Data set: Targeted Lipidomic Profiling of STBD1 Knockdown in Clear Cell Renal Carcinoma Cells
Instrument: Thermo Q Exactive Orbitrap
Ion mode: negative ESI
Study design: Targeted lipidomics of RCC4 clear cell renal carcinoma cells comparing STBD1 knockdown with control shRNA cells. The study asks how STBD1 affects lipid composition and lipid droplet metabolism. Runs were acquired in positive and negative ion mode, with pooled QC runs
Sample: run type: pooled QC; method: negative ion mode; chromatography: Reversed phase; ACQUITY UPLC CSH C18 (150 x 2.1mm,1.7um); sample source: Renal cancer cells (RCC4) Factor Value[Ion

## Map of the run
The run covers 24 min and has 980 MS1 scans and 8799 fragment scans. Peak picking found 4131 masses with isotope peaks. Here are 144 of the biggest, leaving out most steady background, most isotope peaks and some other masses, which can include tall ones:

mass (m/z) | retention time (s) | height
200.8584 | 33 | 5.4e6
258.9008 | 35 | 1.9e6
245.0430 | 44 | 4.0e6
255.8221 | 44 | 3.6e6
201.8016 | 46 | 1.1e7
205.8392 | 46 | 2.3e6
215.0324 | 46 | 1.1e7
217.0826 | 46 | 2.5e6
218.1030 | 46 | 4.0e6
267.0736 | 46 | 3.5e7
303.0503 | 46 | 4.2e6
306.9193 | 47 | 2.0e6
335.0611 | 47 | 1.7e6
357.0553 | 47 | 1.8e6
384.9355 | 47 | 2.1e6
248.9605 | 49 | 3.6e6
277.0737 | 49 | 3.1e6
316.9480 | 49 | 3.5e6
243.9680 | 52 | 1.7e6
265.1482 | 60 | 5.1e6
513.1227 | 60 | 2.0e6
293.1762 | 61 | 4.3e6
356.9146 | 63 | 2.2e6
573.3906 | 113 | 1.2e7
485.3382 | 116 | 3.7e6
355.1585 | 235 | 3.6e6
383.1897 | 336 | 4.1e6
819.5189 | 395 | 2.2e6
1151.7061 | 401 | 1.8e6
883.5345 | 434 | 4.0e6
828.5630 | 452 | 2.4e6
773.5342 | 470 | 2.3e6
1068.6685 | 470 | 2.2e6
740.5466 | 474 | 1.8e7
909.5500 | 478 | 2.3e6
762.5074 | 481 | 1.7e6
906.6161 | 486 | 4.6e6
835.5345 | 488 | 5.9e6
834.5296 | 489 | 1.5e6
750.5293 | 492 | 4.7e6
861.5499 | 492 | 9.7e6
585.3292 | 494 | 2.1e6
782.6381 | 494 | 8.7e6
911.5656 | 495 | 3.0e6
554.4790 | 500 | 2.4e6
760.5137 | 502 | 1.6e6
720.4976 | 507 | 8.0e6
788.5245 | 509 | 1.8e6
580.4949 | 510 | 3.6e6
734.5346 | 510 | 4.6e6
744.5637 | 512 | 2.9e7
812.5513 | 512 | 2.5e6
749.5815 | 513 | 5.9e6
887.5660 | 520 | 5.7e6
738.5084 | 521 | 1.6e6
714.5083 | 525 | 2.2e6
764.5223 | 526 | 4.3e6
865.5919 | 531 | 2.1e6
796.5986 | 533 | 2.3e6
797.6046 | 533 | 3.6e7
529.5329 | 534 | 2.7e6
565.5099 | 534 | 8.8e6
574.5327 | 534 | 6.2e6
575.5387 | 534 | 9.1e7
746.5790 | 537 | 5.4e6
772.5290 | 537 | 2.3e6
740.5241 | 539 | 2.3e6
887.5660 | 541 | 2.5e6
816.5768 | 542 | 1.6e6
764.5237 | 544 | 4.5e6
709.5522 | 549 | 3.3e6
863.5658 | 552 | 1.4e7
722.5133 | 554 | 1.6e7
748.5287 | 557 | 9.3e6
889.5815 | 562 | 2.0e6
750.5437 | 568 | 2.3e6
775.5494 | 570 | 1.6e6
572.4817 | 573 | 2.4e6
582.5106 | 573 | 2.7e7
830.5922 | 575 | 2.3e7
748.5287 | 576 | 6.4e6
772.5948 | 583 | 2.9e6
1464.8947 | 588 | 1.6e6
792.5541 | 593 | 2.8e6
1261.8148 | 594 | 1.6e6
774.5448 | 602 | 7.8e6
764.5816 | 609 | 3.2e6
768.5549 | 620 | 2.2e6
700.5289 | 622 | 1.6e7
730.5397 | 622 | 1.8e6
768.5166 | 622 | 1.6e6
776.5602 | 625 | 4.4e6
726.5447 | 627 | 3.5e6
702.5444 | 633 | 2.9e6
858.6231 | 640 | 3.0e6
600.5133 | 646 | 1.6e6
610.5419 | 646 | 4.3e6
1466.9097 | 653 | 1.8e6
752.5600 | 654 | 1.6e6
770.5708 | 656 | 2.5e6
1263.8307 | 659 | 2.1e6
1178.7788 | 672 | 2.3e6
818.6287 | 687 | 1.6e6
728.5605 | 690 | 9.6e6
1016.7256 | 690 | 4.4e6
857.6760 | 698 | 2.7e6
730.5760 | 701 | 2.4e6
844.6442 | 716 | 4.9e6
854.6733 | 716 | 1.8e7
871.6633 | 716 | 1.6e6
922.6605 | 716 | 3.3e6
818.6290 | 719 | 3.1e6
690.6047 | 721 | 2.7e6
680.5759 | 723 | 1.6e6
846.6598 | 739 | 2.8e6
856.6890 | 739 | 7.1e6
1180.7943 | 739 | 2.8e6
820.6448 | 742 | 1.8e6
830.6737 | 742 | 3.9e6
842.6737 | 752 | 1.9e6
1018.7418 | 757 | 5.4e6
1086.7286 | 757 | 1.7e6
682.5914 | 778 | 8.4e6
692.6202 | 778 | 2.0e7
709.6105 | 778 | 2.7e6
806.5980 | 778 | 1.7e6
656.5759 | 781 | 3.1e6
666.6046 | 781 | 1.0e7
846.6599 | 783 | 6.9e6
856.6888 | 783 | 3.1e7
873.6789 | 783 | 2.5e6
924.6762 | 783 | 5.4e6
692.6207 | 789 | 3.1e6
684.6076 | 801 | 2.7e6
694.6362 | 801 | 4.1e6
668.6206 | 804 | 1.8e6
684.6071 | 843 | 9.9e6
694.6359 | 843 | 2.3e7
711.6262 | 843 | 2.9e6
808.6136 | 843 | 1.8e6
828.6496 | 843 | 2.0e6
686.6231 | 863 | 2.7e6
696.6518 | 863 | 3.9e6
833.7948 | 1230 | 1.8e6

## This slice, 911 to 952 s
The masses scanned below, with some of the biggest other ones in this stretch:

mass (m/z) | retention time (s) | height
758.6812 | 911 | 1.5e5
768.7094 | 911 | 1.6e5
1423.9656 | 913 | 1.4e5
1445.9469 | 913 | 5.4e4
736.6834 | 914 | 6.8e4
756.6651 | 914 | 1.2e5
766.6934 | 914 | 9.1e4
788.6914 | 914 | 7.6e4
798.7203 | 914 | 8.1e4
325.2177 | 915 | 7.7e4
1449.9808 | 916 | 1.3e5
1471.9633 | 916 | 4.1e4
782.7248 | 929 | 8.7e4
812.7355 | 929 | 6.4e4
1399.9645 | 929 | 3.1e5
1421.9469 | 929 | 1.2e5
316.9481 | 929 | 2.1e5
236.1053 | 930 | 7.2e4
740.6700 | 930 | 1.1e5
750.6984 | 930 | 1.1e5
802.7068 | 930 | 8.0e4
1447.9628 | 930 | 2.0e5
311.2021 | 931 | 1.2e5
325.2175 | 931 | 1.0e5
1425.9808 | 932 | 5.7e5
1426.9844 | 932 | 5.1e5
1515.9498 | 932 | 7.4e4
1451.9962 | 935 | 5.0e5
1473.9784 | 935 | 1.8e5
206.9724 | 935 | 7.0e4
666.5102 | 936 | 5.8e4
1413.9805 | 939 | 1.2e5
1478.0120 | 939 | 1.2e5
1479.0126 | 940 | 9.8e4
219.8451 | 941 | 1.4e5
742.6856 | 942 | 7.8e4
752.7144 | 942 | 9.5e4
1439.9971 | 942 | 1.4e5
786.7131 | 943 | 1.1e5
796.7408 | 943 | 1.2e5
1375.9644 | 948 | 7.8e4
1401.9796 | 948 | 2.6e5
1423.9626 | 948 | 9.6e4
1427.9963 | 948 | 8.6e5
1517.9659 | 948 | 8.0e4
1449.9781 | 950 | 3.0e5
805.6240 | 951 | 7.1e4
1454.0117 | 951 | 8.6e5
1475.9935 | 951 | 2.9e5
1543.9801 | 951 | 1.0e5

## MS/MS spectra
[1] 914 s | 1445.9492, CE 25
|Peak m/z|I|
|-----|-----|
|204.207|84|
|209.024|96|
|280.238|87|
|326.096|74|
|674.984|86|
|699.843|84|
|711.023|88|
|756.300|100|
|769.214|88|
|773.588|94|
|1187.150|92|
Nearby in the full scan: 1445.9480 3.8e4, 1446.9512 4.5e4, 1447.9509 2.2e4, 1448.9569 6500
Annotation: Best ion formula, uncertain: C79H140NaO17P2-. This ion alone may not settle the call. Much of the strong signal is not assigned to this ion.

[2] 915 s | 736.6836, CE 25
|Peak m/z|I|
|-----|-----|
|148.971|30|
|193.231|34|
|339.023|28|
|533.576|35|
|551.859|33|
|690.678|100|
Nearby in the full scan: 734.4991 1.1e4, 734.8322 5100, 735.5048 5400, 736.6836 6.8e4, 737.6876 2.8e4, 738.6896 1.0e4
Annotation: Best ion formula, uncertain: C46H90NO5-.

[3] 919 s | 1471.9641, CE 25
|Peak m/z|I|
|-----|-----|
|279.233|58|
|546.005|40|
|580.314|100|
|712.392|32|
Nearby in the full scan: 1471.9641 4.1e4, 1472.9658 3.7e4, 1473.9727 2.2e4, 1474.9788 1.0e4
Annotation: Best ion formula, uncertain: C81H142NaO17P2-. This ion alone may not settle the call. Much of the strong signal is not assigned to this ion.

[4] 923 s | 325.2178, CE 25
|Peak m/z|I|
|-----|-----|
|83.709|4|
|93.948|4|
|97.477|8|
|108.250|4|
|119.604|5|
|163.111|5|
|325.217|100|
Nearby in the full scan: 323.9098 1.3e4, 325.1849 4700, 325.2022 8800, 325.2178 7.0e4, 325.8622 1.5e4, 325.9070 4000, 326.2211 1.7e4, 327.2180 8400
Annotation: Best ion formula, uncertain: C22H29O2-. A better scan would help confirm this.

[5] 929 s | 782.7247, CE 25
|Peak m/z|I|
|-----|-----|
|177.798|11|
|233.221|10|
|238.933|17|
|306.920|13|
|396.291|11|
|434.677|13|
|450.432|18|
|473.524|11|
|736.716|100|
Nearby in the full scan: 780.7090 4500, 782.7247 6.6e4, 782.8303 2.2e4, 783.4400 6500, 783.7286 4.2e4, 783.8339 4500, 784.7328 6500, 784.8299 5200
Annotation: The ion is C48H96NO6-.

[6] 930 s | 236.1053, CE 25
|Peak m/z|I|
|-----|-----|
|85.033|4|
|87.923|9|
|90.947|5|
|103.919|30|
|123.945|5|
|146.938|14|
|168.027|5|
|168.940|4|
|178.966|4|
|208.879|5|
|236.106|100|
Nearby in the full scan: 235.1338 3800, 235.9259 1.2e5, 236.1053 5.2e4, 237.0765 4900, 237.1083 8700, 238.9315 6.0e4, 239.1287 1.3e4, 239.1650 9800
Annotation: Likely inorganic or metal-containing ion. A better scan would help confirm this. Confidence 0.78. The spectrum may be mixed.

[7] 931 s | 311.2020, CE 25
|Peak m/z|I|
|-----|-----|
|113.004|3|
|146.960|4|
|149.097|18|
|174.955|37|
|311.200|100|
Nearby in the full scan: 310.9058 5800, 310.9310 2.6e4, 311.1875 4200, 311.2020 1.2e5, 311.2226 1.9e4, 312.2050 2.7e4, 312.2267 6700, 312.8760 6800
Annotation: Best ion formula, uncertain: C21H27O2-.

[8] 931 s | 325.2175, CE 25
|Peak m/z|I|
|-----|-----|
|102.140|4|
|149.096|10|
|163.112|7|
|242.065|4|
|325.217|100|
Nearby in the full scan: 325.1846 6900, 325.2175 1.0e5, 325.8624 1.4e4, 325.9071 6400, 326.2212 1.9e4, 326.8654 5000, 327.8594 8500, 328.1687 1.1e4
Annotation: Best ion formula, uncertain: C22H29O2-. Confidence 0.85.
Annotated peaks: 149.096: C10H13O-; 163.112: C11H15O-; 325.217: C22H29O2- precursor

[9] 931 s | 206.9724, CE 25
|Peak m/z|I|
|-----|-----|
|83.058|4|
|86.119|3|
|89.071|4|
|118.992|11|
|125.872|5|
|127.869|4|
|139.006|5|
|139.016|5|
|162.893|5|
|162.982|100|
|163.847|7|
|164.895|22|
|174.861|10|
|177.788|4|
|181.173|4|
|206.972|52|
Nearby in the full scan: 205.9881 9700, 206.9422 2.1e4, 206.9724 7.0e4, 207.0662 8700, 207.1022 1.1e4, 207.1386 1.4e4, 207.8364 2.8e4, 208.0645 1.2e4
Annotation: Likely inorganic or metal-containing ion. Confidence 0.80.

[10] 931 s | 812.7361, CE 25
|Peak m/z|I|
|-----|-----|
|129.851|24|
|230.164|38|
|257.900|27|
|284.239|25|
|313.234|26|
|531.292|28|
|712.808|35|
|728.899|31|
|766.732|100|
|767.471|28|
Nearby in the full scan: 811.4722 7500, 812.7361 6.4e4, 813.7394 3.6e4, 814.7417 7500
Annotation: Best ion formula, uncertain: C49H98NO7-. Much of the strong signal is not assigned to this ion.

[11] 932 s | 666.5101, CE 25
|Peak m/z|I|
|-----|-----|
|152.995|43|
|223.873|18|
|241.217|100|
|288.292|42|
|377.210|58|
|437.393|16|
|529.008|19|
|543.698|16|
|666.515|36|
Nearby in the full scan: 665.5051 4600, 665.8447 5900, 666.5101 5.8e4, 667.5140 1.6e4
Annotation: Tentative formulas, best first: C35H73NO8P-, score 0.12.

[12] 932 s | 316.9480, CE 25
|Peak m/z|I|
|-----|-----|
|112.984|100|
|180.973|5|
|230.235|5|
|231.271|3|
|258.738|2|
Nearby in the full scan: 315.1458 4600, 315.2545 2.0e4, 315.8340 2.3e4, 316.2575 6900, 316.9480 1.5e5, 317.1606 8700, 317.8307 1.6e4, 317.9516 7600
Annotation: Likely inorganic or metal-containing ion. Confidence 0.65.

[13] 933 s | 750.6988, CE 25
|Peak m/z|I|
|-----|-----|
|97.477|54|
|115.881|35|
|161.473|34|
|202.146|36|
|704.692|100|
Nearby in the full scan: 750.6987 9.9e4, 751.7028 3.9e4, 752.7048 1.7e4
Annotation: The ion is C47H92NO5-. Confidence 0.95. Likely class: Sphingolipids.
Annotated peaks: 202.146: C10H20NO3-; 704.692: C46H90NO3- (CH2O2 lost)

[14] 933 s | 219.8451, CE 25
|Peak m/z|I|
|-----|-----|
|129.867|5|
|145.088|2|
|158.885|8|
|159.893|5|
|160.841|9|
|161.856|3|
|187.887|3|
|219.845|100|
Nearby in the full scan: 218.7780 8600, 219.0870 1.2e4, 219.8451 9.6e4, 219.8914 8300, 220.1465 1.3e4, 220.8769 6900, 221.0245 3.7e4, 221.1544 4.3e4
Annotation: Likely inorganic or metal-containing ion. Confidence 0.80.

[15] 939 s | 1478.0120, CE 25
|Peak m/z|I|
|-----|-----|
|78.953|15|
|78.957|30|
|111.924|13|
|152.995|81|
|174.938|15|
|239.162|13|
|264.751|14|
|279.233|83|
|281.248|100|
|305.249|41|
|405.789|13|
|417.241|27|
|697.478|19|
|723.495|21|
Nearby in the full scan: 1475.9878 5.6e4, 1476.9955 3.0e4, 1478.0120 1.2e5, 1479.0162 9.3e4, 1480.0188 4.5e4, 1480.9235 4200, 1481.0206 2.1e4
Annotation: Best ion formula, uncertain: C83H147O17P2-. A better scan would help confirm this. Confidence 0.87.
Annotated peaks: 152.995: C3H6O5P-; 279.233: C18H31O2-; 281.248: C18H33O2-; 305.249: C20H33O2-; 417.241: C21H38O6P-

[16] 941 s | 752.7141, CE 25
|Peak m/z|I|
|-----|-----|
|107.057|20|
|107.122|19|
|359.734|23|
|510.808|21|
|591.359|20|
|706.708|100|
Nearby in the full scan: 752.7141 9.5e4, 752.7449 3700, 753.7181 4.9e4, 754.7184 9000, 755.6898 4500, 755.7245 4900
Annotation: The ion is C47H94NO5-. Much of the strong signal is not assigned to this ion.

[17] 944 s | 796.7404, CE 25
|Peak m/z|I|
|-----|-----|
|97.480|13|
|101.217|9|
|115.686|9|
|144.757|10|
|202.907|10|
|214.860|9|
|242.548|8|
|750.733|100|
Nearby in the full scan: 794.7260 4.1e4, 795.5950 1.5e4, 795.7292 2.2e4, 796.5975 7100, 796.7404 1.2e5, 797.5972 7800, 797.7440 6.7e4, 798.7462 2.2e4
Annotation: The ion is C49H98NO6-. Confidence 0.99. Likely class: Sphingolipids.
Annotated peaks: 750.733: C48H96NO4- (CH2O2 lost)

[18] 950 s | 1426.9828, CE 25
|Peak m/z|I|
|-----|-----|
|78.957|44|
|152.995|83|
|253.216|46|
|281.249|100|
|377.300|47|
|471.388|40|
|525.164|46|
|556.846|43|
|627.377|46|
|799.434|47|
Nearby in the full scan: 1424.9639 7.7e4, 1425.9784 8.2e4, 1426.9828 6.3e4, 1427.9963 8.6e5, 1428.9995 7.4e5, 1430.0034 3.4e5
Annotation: Best ion formula, uncertain: C79H143O17P2-. The selected precursor is its M+1 isotope peak.

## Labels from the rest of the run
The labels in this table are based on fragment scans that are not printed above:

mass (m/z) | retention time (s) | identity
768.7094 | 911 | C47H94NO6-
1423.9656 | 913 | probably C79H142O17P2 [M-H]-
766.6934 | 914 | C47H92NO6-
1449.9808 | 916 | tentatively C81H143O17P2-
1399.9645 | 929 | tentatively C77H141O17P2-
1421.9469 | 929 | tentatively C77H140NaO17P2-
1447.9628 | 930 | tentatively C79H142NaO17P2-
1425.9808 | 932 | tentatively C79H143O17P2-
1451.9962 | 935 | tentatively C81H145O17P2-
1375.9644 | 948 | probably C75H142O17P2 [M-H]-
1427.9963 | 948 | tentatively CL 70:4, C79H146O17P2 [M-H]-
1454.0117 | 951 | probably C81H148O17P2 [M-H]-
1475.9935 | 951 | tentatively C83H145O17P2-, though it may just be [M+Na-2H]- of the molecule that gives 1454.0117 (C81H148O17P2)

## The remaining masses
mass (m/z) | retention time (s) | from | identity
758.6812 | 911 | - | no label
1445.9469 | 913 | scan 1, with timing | probably [M+Na-2H]- of the molecule that gives 1423.9656 (C79H142O17P2)
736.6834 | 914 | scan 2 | tentatively C46H90NO5-
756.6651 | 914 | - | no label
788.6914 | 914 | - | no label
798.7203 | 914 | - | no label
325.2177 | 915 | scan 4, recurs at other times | tentatively C22H29O2- (perhaps background, or a peak's tail)
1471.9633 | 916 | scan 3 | tentatively C81H142NaO17P2- (the spectrum may be mixed)
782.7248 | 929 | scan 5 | probably C48H96NO6-
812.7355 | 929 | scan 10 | tentatively C49H98NO7- (the spectrum may be mixed)
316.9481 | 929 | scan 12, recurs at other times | probably an inorganic or metal-containing ion (perhaps background, or a peak's tail)
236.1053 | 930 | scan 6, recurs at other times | probably an inorganic or metal-containing ion (perhaps background, or a peak's tail)
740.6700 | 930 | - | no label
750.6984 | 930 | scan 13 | C47H92NO5-
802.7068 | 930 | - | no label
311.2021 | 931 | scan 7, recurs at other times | tentatively C21H27O2- (perhaps background, or a peak's tail)
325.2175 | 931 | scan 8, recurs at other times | tentatively C22H29O2- (perhaps background, or a peak's tail)
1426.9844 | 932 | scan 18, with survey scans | probably an isotope peak of 1425.9808
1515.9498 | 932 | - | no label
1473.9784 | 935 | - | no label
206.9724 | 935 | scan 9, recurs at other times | probably an inorganic or metal-containing ion (perhaps background, or a peak's tail)
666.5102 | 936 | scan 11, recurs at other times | no label (perhaps background, or a peak's tail)
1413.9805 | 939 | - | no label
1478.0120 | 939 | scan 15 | tentatively C83H147O17P2-
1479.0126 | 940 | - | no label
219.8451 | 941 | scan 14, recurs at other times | probably an inorganic or metal-containing ion (perhaps background, or a peak's tail)
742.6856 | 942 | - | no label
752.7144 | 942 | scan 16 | probably C47H94NO5- (the spectrum may be mixed)
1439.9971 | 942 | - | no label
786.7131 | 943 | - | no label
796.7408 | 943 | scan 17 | C49H98NO6-
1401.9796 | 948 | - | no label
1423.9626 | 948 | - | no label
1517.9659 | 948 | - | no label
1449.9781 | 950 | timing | probably [M+Na-2H]- of the molecule that gives 1427.9963 (tentatively CL 70:4)
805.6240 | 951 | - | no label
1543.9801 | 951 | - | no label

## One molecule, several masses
- At 913 s, 2 masses probably come from one molecule, C79H142O17P2: 1423.9656 [M-H]- and 1445.9469 [M+Na-2H]-.
- At 948 s, 2 masses probably come from one molecule, tentatively CL 70:4 (C79H146O17P2): 1427.9963 [M-H]- and 1449.9781 [M+Na-2H]-.